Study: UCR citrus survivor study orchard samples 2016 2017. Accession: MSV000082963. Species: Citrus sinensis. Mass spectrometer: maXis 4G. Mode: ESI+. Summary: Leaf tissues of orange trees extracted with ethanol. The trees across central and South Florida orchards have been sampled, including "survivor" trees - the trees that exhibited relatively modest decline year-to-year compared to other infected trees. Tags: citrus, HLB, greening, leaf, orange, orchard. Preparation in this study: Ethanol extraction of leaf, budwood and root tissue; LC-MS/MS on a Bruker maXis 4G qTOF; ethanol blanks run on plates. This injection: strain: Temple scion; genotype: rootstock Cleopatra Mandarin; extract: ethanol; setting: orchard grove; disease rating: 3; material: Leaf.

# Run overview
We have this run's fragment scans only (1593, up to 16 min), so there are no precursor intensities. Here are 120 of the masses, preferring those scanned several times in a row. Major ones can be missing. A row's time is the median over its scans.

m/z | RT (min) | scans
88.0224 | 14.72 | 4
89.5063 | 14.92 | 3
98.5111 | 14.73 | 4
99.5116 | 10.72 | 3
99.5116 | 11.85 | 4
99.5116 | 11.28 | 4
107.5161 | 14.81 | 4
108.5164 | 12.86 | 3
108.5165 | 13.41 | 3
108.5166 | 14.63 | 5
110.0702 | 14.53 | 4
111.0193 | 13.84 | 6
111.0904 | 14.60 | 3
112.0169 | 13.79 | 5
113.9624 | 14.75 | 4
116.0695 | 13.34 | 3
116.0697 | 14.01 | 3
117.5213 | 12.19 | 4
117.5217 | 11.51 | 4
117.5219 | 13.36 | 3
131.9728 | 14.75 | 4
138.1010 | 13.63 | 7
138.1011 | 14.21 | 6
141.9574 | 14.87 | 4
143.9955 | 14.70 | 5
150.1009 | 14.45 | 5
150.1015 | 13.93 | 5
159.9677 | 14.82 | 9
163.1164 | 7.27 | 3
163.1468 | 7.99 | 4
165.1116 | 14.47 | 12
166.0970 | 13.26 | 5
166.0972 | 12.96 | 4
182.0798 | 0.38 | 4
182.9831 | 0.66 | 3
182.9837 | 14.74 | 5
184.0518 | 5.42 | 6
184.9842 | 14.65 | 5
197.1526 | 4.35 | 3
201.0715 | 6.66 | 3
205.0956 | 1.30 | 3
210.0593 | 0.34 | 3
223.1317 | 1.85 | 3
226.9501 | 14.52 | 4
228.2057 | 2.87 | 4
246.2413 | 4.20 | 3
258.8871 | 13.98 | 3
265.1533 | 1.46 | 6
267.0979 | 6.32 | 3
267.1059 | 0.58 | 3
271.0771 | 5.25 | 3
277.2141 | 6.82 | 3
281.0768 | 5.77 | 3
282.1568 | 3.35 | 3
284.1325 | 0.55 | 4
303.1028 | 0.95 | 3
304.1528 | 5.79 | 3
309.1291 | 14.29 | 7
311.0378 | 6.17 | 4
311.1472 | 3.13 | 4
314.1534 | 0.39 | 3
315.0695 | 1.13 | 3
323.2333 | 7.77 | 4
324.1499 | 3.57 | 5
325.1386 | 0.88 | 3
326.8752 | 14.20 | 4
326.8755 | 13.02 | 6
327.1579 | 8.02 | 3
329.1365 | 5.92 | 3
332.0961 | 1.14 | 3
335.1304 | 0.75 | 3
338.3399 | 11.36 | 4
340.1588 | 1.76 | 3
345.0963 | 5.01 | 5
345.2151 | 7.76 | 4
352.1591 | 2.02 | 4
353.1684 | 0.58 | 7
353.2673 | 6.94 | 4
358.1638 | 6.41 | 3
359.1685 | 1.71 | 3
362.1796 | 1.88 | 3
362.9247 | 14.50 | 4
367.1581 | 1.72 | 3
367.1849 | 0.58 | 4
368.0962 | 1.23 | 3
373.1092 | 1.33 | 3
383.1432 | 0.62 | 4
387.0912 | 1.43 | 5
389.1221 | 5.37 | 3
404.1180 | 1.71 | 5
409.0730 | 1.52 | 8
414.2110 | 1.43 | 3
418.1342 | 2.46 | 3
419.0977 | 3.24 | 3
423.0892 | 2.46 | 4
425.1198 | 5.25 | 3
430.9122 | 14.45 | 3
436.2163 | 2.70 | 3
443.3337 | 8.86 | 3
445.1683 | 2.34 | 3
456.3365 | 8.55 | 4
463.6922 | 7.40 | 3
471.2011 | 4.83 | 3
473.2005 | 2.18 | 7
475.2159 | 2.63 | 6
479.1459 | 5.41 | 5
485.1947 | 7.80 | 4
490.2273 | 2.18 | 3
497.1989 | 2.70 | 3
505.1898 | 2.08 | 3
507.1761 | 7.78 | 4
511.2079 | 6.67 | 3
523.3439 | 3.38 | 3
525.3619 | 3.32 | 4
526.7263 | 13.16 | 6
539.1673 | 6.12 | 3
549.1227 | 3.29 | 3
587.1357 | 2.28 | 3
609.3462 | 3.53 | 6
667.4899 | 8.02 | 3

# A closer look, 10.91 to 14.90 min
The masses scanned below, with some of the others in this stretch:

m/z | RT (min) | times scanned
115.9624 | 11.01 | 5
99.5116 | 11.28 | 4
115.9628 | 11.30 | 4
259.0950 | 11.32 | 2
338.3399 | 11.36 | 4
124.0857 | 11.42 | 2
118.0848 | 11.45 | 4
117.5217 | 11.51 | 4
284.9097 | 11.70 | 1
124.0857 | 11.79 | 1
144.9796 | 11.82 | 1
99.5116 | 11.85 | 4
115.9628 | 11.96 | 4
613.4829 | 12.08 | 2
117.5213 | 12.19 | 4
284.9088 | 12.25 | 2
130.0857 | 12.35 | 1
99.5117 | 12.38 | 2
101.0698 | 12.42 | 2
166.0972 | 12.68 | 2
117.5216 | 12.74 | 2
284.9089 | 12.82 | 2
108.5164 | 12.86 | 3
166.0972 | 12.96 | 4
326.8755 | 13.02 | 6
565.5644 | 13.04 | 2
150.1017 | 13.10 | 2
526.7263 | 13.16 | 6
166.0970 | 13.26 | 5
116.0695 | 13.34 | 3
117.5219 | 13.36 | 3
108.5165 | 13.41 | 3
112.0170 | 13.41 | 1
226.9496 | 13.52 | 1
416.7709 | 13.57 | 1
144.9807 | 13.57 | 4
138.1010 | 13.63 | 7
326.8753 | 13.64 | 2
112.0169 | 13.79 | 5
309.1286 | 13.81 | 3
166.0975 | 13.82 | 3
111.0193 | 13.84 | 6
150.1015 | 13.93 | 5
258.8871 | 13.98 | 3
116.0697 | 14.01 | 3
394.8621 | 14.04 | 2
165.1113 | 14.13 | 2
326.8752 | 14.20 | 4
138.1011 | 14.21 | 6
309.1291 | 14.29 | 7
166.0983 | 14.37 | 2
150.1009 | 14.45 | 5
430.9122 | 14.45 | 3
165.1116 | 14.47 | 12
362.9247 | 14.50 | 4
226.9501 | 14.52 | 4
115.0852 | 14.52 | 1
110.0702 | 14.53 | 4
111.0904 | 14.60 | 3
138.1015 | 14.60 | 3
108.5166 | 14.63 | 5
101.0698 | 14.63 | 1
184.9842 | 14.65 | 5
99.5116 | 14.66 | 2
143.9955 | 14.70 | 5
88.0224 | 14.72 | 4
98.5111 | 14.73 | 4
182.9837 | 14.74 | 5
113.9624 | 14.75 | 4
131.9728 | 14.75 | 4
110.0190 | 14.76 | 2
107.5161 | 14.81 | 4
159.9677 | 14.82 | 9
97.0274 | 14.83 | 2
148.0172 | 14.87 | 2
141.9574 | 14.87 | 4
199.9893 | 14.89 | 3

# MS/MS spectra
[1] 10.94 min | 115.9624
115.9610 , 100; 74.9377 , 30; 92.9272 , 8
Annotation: Reads as inorganic or metal-containing ion. A better scan would help confirm this. Confidence 0.78.

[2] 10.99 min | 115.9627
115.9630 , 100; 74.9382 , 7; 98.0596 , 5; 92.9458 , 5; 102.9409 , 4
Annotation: Reads as inorganic or metal-containing ion. Confidence 0.80.

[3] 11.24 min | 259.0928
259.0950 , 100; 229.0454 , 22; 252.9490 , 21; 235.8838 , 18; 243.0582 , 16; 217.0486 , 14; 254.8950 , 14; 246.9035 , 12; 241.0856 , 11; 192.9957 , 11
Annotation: Best ion formula, uncertain: C13H16NaO4+. A better scan would help confirm this.

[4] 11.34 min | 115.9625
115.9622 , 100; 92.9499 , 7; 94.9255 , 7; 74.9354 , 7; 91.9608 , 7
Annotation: Reads as inorganic or metal-containing ion. A better scan would help confirm this. Confidence 0.72.

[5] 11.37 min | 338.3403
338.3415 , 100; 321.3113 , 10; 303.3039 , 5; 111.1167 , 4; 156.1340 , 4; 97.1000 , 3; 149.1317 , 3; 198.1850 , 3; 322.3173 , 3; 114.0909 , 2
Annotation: The ion is C22H44NO+.

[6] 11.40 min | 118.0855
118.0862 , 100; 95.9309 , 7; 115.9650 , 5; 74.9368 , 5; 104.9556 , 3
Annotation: Best ion formula, uncertain: C5H12NO2+.

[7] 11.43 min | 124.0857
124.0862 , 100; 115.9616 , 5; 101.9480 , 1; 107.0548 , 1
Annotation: The ion is C6H10N3+. A better scan would help confirm this.

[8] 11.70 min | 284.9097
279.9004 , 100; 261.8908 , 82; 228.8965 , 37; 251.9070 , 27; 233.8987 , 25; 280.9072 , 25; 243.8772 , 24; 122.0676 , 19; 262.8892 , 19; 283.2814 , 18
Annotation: Reads as inorganic or metal-containing ion. A better scan would help confirm this. Confidence 0.73.

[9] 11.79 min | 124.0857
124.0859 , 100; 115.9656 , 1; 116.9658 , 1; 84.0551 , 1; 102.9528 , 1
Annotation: The ion is C6H10N3+. A better scan would help confirm this.

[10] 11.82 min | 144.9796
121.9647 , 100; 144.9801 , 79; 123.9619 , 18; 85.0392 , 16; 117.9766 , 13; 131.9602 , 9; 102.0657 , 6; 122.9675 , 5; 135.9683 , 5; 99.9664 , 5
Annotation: Reads as inorganic or metal-containing ion. Confidence 0.80.

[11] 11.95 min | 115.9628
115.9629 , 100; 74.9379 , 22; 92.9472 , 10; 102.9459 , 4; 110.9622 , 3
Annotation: Reads as inorganic or metal-containing ion. A better scan would help confirm this. Confidence 0.75.

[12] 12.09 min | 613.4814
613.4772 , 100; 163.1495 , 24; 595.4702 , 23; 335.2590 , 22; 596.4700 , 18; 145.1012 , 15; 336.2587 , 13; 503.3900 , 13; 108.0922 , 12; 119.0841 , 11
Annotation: Best ion formula, uncertain: C39H65O5+.

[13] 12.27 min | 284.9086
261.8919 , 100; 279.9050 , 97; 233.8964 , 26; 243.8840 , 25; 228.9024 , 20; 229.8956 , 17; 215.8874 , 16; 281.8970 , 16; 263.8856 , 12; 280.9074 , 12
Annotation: Reads as inorganic or metal-containing ion. A better scan would help confirm this. Confidence 0.52.

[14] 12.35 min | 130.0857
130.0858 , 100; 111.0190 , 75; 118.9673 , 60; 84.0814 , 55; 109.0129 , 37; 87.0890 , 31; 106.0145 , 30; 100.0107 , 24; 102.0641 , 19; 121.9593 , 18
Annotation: Ion C6H12NO2+, likely [M+H]+ of C6H11NO2; structure open. Much of the strong signal is not assigned to this ion.

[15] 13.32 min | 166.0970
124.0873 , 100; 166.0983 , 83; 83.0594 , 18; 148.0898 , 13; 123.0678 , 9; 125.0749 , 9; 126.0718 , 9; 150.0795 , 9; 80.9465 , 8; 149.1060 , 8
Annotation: Ion C8H12N3O+, likely [M+H]+ of C8H11N3O; structure open. Confidence 0.86.
Annotated peaks:
166.0983: C8H12N3O+ (precursor)
124.0873: C6H10N3+ loss of C2H2O
83.0594: C4H7N2+ loss of C4H5NO
Possible structures for C8H11N3O [M+H]+ (probability):
CC(=O)Nc1ccc(C)c(N)n1 (in silico): 8%
CC(=O)Nc1cc(C)cc(N)n1 (in silico): 4%
CC(=O)Nc1nc(N)ccc1C (in silico): 3%
none of these: 85%

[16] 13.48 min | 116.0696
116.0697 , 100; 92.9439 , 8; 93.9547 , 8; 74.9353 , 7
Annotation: The ion is C5H10NO2+. A better scan would help confirm this.

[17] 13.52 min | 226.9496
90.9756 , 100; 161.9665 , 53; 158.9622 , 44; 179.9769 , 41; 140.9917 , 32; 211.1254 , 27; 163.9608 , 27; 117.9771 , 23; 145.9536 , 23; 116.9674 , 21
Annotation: Reads as salt cluster ion. A better scan would help confirm this. Confidence 0.73.

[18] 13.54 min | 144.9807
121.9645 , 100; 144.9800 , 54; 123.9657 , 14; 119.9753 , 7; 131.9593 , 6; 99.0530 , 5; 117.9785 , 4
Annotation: Reads as inorganic or metal-containing ion. Confidence 0.80.

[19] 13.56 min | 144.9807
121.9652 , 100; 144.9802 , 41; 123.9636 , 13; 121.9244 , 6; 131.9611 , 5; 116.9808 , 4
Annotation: Reads as inorganic or metal-containing ion. Confidence 0.80.

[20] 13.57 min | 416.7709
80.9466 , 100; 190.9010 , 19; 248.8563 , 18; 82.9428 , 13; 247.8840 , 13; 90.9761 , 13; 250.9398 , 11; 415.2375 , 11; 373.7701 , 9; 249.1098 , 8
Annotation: Reads as inorganic or metal-containing ion. A better scan would help confirm this. Confidence 0.72.

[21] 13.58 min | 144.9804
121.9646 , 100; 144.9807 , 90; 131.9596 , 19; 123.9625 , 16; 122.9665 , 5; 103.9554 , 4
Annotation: Reads as inorganic or metal-containing ion. Confidence 0.80.

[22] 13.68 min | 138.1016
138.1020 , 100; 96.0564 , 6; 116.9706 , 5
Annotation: Ion C7H12N3+, likely [M+H]+ of C7H11N3; structure open. A better scan would help confirm this. Confidence 0.75.
Annotated peaks:
138.1020: C7H12N3+ (precursor)
96.0564: C4H6N3+ loss of C3H6
Possible structures for C7H11N3 [M+H]+ (probability):
Isaxonine, CC(C)Nc1ncccn1: 22%
2-methyl-5-(methylideneamino)-2,3-dihydropyridin-4-amine, C=NC1=C(N)CC(C)N=C1: 6%
none of these: 72%

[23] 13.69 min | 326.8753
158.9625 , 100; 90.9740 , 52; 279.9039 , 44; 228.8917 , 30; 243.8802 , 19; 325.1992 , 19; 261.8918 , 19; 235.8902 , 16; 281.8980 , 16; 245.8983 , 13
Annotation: Reads as inorganic or metal-containing ion. A better scan would help confirm this. Confidence 0.78.

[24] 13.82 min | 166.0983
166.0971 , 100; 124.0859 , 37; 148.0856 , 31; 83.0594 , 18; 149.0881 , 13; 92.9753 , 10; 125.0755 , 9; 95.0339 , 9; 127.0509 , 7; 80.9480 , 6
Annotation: Ion C8H12N3O+, likely [M+H]+ of C8H11N3O; structure open. A better scan would help confirm this. Confidence 0.78.
Annotated peaks:
166.0971: C8H12N3O+ (precursor)
148.0856: C8H10N3+ loss of H2O
124.0859: C6H10N3+ loss of C2H2O
83.0594: C4H7N2+ loss of C4H5NO
Possible structures for C8H11N3O [M+H]+ (probability):
N-(2,5-dimethylpyrimidin-4-yl)acetamide, CC(=O)Nc1nc(C)ncc1C (in silico): 7%
CC(=O)Nc1cnc(C)nc1C (in silico): 3%
CC(=O)Nc1nc(C)cnc1C (in silico): 3%
none of these: 87%

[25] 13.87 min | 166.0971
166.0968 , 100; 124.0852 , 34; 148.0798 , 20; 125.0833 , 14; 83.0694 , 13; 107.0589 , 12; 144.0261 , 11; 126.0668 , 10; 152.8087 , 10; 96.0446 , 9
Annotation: The ion is C8H12N3O+. A better scan would help confirm this.

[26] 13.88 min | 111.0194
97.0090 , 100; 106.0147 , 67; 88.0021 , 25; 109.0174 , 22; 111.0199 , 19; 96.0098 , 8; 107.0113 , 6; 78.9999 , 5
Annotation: Best ion formula, uncertain: C2H8O3P+. A better scan would help confirm this.

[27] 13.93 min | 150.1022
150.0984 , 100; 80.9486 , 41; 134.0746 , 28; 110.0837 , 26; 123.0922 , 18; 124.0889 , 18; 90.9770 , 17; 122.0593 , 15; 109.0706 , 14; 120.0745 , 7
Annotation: Mass differences fit HCN to 123.0922. By mass alone: 123.0922 C7H11N2+. Formula: undetermined. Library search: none.

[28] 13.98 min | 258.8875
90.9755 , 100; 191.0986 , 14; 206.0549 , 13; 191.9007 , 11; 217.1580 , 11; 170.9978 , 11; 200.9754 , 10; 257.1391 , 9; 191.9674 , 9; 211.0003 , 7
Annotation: Reads as salt cluster ion (CH5O4Cl2Na3K+). A better scan would help confirm this. Confidence 0.93.

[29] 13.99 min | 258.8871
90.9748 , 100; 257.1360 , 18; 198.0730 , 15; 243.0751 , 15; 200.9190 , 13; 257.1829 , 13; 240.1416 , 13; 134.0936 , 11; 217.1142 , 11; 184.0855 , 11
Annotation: Reads as salt cluster ion (CH5O4Cl2Na3K+). A better scan would help confirm this. Confidence 0.93.

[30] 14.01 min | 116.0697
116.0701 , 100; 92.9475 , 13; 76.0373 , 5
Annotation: The ion is C5H10NO2+. A better scan would help confirm this.

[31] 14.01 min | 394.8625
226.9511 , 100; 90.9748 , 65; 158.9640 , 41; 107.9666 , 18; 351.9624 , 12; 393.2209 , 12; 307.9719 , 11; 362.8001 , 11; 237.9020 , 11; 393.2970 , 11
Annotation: Reads as inorganic or metal-containing ion. Confidence 0.80.

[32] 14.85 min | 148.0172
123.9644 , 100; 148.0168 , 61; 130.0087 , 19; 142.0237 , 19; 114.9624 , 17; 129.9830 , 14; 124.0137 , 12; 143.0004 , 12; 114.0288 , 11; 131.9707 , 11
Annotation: Reads as inorganic or metal-containing ion. A better scan would help confirm this. Confidence 0.56.

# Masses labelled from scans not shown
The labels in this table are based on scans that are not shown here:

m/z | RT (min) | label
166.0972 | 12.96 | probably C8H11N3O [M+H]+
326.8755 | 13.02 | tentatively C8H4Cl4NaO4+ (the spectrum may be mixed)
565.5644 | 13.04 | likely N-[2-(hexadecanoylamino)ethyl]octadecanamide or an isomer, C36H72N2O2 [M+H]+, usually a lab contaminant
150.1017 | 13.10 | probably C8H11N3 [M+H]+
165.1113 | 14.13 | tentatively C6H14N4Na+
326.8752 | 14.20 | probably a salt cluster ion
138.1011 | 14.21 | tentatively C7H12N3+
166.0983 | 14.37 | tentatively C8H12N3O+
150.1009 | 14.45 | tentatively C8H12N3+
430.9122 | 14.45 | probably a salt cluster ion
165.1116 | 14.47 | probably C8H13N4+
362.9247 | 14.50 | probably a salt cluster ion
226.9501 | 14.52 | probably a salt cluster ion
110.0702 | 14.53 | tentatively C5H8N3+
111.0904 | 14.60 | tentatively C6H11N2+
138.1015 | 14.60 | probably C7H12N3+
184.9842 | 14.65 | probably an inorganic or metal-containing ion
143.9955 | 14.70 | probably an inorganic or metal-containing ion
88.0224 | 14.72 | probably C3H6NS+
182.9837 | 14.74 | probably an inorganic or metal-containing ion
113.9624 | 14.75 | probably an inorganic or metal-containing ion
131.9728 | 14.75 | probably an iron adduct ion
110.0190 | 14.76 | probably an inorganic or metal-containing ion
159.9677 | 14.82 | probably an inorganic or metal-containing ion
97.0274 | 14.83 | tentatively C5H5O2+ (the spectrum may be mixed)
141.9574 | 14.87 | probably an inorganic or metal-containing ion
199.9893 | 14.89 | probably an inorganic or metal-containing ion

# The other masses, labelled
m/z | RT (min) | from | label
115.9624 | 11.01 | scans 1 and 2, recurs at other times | probably an inorganic or metal-containing ion (perhaps background, or a peak's tail)
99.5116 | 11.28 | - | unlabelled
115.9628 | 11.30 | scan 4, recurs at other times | probably an inorganic or metal-containing ion (perhaps background, or a peak's tail)
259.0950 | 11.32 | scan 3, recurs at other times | tentatively C13H16NaO4+ (perhaps background, or a peak's tail)
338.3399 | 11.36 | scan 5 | probably C22H44NO+
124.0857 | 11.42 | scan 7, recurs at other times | probably C6H10N3+ (perhaps background, or a peak's tail)
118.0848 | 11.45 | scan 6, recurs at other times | tentatively C5H12NO2+ (perhaps background, or a peak's tail)
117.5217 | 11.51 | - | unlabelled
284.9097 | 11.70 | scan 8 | probably an inorganic or metal-containing ion
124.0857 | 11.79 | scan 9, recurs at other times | probably C6H10N3+ (perhaps background, or a peak's tail)
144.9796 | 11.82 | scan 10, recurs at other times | probably an inorganic or metal-containing ion (perhaps background, or a peak's tail)
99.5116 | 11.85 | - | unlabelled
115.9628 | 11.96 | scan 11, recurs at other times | probably an inorganic or metal-containing ion (perhaps background, or a peak's tail)
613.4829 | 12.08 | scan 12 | tentatively C39H65O5+
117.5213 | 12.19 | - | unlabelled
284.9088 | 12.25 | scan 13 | probably an inorganic or metal-containing ion
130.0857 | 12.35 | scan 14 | probably C6H11NO2 [M+H]+ (the spectrum may be mixed)
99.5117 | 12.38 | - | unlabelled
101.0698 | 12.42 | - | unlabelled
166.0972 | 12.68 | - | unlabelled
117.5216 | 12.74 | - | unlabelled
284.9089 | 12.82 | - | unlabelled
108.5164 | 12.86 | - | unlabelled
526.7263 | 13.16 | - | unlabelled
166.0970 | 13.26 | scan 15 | probably C8H11N3O [M+H]+
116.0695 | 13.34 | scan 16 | probably C5H10NO2+
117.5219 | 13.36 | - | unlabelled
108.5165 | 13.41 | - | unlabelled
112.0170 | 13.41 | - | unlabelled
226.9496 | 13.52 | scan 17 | probably a salt cluster ion
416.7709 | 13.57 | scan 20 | probably an inorganic or metal-containing ion
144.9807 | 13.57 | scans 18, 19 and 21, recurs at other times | probably an inorganic or metal-containing ion (perhaps background, or a peak's tail)
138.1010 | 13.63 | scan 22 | probably C7H11N3 [M+H]+
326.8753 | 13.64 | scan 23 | probably an inorganic or metal-containing ion
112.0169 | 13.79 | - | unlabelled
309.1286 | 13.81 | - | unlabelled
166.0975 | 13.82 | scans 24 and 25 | probably C8H11N3O [M+H]+
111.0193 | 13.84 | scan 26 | tentatively C2H8O3P+
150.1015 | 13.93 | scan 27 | unlabelled
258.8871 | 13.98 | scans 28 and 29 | probably a salt cluster ion
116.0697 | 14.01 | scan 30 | probably C5H10NO2+
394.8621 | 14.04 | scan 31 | probably an inorganic or metal-containing ion
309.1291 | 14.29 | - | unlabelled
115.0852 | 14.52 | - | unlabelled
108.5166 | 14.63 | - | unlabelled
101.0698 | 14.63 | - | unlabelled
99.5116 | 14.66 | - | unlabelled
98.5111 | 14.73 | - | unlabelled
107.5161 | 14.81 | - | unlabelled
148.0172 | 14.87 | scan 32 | probably an inorganic or metal-containing ion